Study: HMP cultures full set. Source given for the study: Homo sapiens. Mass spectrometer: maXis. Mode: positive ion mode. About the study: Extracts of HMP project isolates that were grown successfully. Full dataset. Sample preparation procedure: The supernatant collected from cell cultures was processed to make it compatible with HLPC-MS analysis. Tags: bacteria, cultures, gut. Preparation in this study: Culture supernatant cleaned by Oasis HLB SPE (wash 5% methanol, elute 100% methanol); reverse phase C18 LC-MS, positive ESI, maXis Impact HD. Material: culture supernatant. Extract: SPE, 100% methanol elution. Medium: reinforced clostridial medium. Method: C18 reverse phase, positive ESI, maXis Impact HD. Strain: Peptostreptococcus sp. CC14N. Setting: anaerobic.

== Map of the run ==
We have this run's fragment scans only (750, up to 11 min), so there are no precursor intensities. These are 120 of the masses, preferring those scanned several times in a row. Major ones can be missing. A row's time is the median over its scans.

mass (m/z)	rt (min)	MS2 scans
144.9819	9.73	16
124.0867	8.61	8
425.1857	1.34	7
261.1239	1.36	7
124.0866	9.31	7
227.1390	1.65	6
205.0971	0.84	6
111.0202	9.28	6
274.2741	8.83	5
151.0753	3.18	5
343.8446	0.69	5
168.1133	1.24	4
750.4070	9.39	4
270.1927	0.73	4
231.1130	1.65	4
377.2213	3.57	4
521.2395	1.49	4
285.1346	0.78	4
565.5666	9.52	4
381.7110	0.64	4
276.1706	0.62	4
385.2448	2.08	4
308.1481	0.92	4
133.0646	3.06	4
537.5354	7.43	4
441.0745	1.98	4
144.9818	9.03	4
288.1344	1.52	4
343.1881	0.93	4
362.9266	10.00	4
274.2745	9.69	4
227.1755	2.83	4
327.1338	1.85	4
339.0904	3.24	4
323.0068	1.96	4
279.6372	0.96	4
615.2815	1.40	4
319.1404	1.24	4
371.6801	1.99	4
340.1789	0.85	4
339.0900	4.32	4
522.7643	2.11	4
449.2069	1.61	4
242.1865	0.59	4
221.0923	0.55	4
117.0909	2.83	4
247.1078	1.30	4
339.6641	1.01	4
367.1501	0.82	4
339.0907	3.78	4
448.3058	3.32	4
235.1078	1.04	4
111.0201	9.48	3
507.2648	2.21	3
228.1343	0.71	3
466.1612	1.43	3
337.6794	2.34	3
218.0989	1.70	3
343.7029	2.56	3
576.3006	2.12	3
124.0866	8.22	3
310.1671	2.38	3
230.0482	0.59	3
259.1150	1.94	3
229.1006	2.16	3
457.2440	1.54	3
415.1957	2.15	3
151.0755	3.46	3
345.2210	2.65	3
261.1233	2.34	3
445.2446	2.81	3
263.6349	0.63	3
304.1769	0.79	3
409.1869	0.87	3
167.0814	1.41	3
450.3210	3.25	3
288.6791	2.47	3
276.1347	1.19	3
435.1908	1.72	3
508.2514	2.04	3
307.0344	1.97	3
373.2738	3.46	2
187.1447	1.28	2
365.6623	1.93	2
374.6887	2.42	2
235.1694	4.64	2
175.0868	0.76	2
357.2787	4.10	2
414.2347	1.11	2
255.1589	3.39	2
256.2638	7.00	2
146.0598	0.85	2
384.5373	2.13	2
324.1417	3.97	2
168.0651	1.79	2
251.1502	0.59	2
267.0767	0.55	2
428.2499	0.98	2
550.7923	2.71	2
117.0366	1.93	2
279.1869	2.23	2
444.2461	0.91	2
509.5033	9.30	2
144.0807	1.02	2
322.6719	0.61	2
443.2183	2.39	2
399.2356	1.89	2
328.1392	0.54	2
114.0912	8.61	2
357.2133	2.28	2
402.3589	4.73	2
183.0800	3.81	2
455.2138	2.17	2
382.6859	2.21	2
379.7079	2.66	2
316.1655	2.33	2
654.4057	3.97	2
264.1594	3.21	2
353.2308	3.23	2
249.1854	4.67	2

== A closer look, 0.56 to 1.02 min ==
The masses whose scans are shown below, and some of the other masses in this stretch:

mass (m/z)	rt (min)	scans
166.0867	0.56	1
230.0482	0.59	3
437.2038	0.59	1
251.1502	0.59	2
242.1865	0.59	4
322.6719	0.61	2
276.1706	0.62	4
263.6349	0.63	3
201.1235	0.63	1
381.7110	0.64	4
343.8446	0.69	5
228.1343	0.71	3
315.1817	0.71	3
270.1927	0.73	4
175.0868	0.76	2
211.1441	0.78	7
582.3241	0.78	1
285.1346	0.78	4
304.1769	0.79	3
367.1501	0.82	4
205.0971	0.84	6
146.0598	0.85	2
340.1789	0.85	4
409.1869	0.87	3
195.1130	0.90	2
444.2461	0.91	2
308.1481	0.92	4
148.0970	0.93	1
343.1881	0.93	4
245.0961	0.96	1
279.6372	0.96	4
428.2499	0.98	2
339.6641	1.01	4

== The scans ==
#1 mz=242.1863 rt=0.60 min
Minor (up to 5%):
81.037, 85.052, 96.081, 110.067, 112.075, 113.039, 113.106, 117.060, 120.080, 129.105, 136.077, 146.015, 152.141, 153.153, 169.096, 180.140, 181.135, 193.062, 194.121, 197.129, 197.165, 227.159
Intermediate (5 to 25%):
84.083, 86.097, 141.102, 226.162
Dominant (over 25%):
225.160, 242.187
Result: Likely formula C12H23N3O2 ([M+H]+, ion C12H24N3O2+).
Possible structures for C12H23N3O2 [M+H]+ (probability):
3-(4-aminobutyl)-6-(2-methylpropyl)piperazine-2,5-dione, CC(C)CC1NC(=O)C(CCCCN)NC1=O 0.40
3-(4-aminobutyl)-6-[(2S)-butan-2-yl]piperazine-2,5-dione, CCC(C)C1NC(=O)C(CCCCN)NC1=O (in silico) 0.10
not listed 0.50
Assigned peaks:
242.187 precursor
225.160 C12H21N2O2+ loss of NH3
197.165 C11H21N2O+ loss of CH3NO
141.102 C7H13N2O+
120.080 C8H10N+
113.106 C6H13N2+
112.075 C6H10NO+
86.097 C5H12N+

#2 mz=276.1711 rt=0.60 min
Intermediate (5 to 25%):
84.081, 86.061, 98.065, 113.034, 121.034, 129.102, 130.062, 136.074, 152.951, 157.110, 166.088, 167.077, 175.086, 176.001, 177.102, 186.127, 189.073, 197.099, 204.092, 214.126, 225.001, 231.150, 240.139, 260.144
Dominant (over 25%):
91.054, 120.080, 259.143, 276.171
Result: The ion is C15H22N3O2+.
Possible structures for C15H21N3O2 [M+H]+ (probability):
3-(4-aminobutyl)-6-benzylpiperazine-2,5-dione, NCCCCC1NC(=O)C(Cc2ccccc2)NC1=O 0.41
not listed 0.59
Assigned peaks:
276.171 precursor
259.143 C15H19N2O2+ loss of NH3
231.150 C14H19N2O+ loss of CH3NO
186.127 C13H16N+ loss of C2H6N2O2
177.102 C10H13N2O+ loss of C5H9NO
175.086 C10H11N2O+
136.074 C8H10NO+
129.102 C6H13N2O+
120.080 C8H10N+
113.034 C4H5N2O2+
91.054 C7H7+
86.061 C4H8NO+
84.081 C5H10N+

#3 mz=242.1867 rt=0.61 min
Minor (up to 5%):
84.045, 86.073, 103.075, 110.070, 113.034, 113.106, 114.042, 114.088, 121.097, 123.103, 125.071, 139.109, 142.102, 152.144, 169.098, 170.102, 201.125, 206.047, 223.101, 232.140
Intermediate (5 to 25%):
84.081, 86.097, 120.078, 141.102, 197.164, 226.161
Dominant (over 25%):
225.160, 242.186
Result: Likely formula C12H23N3O2 ([M+H]+, ion C12H24N3O2+).
Possible structures for C12H23N3O2 [M+H]+ (probability):
3-(4-aminobutyl)-6-(2-methylpropyl)piperazine-2,5-dione, CC(C)CC1NC(=O)C(CCCCN)NC1=O 0.40
3-(4-aminobutyl)-6-[(2S)-butan-2-yl]piperazine-2,5-dione, CCC(C)C1NC(=O)C(CCCCN)NC1=O (in silico) 0.10
not listed 0.50
Assigned peaks:
242.186 precursor
225.160 C12H21N2O2+ loss of NH3
197.164 C11H21N2O+ loss of CH3NO
141.102 C7H13N2O+
125.071 C6H9N2O+
121.097 C4H13N2O2+
113.034 C4H5N2O2+
110.070 C5H8N3+
86.097 C5H12N+
84.081 C5H10N+
84.045 C4H6NO+

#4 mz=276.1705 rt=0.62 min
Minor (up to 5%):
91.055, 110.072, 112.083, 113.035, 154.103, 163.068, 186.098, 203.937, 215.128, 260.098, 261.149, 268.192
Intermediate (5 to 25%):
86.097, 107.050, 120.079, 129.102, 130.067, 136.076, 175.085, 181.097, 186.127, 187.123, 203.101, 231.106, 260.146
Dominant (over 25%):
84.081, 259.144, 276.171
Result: The ion is C15H22N3O2+.
Possible structures for C15H21N3O2 [M+H]+ (probability):
3-(4-aminobutyl)-6-benzylpiperazine-2,5-dione, NCCCCC1NC(=O)C(Cc2ccccc2)NC1=O 0.41
not listed 0.59
Assigned peaks:
276.171 precursor
259.144 C15H19N2O2+ loss of NH3
187.123 C12H15N2+ loss of C3H7NO2
186.127 C13H16N+ loss of C2H6N2O2
181.097 C9H13N2O2+ loss of C6H9N
175.085 C10H11N2O+
136.076 C8H10NO+
129.102 C6H13N2O+
113.035 C4H5N2O2+
107.050 C7H7O+
86.097 C5H12N+
84.081 C5H10N+

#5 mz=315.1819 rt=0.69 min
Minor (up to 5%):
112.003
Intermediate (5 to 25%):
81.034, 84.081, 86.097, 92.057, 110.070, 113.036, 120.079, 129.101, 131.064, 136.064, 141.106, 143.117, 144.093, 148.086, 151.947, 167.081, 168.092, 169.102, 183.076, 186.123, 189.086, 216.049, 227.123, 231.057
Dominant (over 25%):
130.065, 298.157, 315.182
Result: Tentative composition C17H23N4O2+.
Assigned peaks:
315.182 precursor
298.157 C17H20N3O2+ loss of NH3
186.123 C8H16N3O2+
169.102 C13H13+
167.081 C8H11N2O2+
148.086 C8H10N3+
143.117 C7H15N2O+
136.064 C7H8N2O+•
130.065 C9H8N+
129.101 C6H13N2O+
113.036 C4H5N2O2+
110.070 C5H8N3+
86.097 C5H12N+
84.081 C5H10N+
81.034 C5H5O+

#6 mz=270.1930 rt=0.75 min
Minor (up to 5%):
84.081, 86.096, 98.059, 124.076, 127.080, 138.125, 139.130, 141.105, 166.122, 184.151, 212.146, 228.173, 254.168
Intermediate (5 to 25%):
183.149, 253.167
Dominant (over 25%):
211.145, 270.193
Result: Likely formula C12H23N5O2 ([M+H]+, ion C12H24N5O2+).
Possible structures for C12H23N5O2 [M+H]+ (probability):
cyclo(L-Leu-Arg), CC(C)CC1NC(=O)C(CCCNC(=N)N)NC1=O 0.44
CCC(C)C1NC(=O)C(CCCNC(=N)N)NC1=O (in silico) 0.07
not listed 0.49
Assigned peaks:
270.193 precursor
211.145 C11H19N2O2+ loss of CH5N3
183.149 C10H19N2O+ loss of C2H5N3O
166.122 C10H16NO+
98.059 C5H8NO+
86.096 C5H12N+
84.081 C5H10N+

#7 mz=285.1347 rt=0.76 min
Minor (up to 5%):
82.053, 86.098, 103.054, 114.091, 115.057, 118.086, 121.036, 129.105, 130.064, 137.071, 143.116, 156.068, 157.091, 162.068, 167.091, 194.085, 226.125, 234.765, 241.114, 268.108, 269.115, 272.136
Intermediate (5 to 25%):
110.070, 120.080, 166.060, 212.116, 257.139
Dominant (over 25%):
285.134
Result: Tentative composition C15H17N4O2+.
Possible structures for C15H16N4O2 [M+H]+ (probability):
CYCLO(-HIS-PHE), O=C1NC(Cc2cnc[nH]2)C(=O)NC1Cc1ccccc1 0.15
not listed 0.85
Assigned peaks:
285.134 precursor
269.115 C15H15N3O2+•
268.108 C15H14N3O2+ loss of NH3
257.139 C14H17N4O+ loss of CO
212.116 C13H14N3+ loss of C2H3NO2
167.091 C7H11N4O+
166.060 C7H8N3O2+
137.071 C7H9N2O+
130.064 C9H8N+
120.080 C8H10N+
118.086 C5H12NO2+
114.091 C6H12NO+
110.070 C5H8N3+
103.054 C8H7+

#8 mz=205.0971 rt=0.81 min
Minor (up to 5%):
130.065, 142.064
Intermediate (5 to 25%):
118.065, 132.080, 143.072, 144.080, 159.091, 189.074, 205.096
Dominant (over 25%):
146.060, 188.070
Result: C11H12N2O2, seen as [M+H]+. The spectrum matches Tryptophan, NC(Cc1c[nH]c2ccccc12)C(=O)O (MSI level 2). The isomer O=C(O)CNCc1c[nH]c2ccccc12 fits about as well.
Assigned peaks:
205.096 precursor
188.070 C11H10NO2+ loss of NH3
159.091 C10H11N2+ loss of CH2O2
146.060 C9H8NO+ loss of C2H5NO
144.080 C10H10N+ loss of CH3NO2
142.064 C10H8N+ loss of CH5NO2
132.080 C9H10N+ loss of C2H3NO2
130.065 C9H8N+ loss of C2H5NO2
118.065 C8H8N+ loss of C3H5NO2

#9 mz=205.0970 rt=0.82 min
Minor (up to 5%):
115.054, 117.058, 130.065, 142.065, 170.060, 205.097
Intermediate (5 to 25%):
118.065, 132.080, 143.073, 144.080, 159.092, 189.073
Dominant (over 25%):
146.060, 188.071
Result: Level 2: Tryptophan | C11H12N2O2 | [M+H]+ | O=C(O)C(N)Cc1c[nH]c2ccccc12 The isomer O=C(O)CNCc1c[nH]c2ccccc12 fits about as well.
Assigned peaks:
205.097 precursor
188.071 C11H10NO2+ loss of NH3
170.060 C11H8NO+ loss of H2O + NH3
159.092 C10H11N2+ loss of CH2O2
146.060 C9H8NO+ loss of C2H5NO
144.080 C10H10N+ loss of CH3NO2
142.065 C10H8N+ loss of CH5NO2
132.080 C9H10N+ loss of C2H3NO2
130.065 C9H8N+ loss of C2H5NO2
118.065 C8H8N+ loss of C3H5NO2
115.054 C9H7+ loss of C2H6N2O2

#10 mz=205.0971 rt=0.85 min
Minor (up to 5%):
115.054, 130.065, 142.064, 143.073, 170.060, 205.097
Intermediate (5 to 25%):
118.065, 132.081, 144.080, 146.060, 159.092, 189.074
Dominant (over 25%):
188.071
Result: Tryptophan, C11H12N2O2, [M+H]+, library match (level 2). SMILES NC(Cc1c[nH]c2ccccc12)C(=O)O Could also be O=C(O)CNCc1c[nH]c2ccccc12.
Assigned peaks:
205.097 precursor
188.071 C11H10NO2+ loss of NH3
170.060 C11H8NO+ loss of H2O + NH3
159.092 C10H11N2+ loss of CH2O2
146.060 C9H8NO+ loss of C2H5NO
144.080 C10H10N+ loss of CH3NO2
142.064 C10H8N+ loss of CH5NO2
132.081 C9H10N+ loss of C2H3NO2
130.065 C9H8N+ loss of C2H5NO2
118.065 C8H8N+ loss of C3H5NO2
115.054 C9H7+ loss of C2H6N2O2

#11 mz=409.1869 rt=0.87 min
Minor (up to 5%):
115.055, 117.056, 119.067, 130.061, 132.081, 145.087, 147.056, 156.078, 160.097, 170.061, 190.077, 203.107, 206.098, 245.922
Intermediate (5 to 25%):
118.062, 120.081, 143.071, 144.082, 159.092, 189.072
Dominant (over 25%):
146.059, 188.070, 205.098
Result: Appears at about the same time as scan 8, and the two masses fit one molecule, C11H12N2O2, as [M+H]+ there and [2M+H]+ here. That would make the ion C22H25N4O4+.
Assigned peaks:
205.098 C11H13N2O2+
188.070 C11H10NO2+
159.092 C10H11N2+
146.059 C9H8NO+
120.081 C8H10N+

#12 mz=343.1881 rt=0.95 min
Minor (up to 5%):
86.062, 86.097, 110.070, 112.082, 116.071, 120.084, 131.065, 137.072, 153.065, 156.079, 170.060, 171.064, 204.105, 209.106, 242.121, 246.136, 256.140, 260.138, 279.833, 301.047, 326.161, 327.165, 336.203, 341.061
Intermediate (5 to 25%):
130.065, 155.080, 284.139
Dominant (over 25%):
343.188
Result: Tentatively NC(N)=NCCCC1NC(=O)C(Cc2c[nH]c3ccccc23)NC1=O or a related isomer (C17H22N6O2, [M+H]+). A better scan would help confirm this.
Assigned peaks:
343.188 precursor
326.161 C17H20N5O2+ loss of NH3
284.139 C16H18N3O2+ loss of CH5N3
260.138 C14H18N3O2+ loss of C3H5N3
209.106 C14H13N2+
170.060 C11H8NO+
156.079 C11H10N+
155.080 C7H11N2O2+
153.065 C7H9N2O2+
137.072 C7H9N2O+
130.065 C9H8N+
116.071 C5H10NO2+
110.070 C5H8N3+
86.097 C5H12N+

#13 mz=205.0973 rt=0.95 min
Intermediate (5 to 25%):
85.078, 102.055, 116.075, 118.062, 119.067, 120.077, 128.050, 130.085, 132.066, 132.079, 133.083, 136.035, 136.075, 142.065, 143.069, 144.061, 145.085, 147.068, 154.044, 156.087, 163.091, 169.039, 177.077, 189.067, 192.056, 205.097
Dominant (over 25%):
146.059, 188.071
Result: Likely formula C11H12N2O2 ([M+H]+, ion C11H13N2O2+).
Possible structures for C11H12N2O2 [M+H]+ (probability):
Tryptophan, NC(Cc1c[nH]c2ccccc12)C(=O)O 0.30
not listed 0.70
Assigned peaks:
205.097 precursor
189.067 C10H9N2O2+ loss of CH4
188.071 C11H10NO2+ loss of NH3
147.068 C9H9NO+•
146.059 C9H8NO+ loss of C2H5NO
142.065 C10H8N+ loss of CH5NO2
136.075 C8H10NO+ loss of C3H3NO
132.079 C9H10N+ loss of C2H3NO2
128.050 C9H6N+ loss of C2H7NO2
102.055 C4H8NO2+

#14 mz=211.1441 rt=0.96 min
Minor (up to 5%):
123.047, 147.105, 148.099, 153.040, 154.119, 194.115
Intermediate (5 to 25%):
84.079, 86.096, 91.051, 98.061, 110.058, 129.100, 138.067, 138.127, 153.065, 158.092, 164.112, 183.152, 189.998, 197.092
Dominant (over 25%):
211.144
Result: The ion is C11H19N2O2+. A better scan would help confirm this.

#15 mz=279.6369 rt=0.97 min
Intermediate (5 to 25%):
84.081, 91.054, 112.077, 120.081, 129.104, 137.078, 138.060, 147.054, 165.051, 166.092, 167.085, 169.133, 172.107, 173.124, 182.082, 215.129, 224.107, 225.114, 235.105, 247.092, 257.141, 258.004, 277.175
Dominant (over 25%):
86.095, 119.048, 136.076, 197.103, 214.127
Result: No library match. Formula: undetermined.

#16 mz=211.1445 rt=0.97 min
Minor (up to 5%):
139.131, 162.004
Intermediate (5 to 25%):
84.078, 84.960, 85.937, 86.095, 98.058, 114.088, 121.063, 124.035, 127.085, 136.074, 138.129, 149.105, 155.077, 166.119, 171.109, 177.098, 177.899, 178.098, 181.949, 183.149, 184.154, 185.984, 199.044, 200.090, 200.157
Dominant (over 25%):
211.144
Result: Tentative composition C11H19N2O2+.

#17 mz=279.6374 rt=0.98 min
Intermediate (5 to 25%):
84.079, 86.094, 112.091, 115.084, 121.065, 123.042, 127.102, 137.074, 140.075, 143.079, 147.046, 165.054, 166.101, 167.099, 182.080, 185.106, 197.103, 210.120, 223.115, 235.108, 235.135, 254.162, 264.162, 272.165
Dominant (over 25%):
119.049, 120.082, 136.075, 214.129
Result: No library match. Formula: undetermined.

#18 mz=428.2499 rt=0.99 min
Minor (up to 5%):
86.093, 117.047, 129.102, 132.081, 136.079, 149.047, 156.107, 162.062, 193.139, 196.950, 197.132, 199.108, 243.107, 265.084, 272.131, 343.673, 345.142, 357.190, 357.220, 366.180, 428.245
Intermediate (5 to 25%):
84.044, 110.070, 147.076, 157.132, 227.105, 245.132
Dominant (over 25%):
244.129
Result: Likely formula C19H33N5O6 ([M+H]+, ion C19H34N5O6+).
Possible structures for C19H33N5O6 [M+H]+ (probability):
CCC(C)C(NC(=O)C(C)N)C(=O)N1CCCC1C(=O)NC(CCC(N)=O)C(=O)O (in silico) 0.14
CC(C)CC(NC(=O)C(C)N)C(=O)N1CCCC1C(=O)NC(CCC(N)=O)C(=O)O (in silico) 0.09
not listed 0.77
Assigned peaks:
428.245 precursor
244.129 C10H18N3O4+
199.108 C9H15N2O3+
147.076 C5H11N2O3+
84.044 C4H6NO+

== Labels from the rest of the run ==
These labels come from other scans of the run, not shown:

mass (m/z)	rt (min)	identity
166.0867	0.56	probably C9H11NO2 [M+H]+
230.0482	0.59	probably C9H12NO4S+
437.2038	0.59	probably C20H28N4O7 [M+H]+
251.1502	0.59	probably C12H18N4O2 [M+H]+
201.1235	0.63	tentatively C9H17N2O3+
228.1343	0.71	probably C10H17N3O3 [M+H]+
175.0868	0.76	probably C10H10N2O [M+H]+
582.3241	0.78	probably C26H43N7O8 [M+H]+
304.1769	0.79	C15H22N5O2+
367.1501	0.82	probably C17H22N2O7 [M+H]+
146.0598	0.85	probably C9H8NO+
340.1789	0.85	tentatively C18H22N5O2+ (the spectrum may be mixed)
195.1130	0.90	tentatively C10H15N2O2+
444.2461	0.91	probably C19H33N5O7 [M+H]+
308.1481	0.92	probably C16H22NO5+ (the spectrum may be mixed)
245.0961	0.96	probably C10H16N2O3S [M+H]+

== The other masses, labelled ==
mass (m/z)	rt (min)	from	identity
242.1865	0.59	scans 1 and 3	probably C12H23N3O2 [M+H]+
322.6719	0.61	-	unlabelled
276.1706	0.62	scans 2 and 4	C15H22N3O2+
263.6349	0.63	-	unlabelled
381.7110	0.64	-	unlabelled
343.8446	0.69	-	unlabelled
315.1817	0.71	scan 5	tentatively C17H23N4O2+
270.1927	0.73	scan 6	probably C12H23N5O2 [M+H]+
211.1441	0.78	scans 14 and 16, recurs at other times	probably C11H19N2O2+ (perhaps background, or a peak's tail)
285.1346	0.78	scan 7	tentatively C15H17N4O2+
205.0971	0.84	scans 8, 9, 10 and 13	putatively Tryptophan or an isomer, C11H12N2O2 [M+H]+
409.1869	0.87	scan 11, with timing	probably [2M+H]+ of the molecule that gives 205.0971 (putatively Tryptophan or an isomer)
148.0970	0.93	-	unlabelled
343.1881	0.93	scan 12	tentatively NC(N)=NCCCC1NC(=O)C(Cc2c[nH]c3ccccc23)NC1=O or an isomer, C17H22N6O2 [M+H]+
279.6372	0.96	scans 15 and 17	unlabelled
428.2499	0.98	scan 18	probably C19H33N5O6 [M+H]+
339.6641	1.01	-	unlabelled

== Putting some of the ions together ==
- At 0.84 min, 2 masses probably come from one molecule, putatively Tryptophan or an isomer (C11H12N2O2): 205.0971 [M+H]+ and 409.1869 [2M+H]+.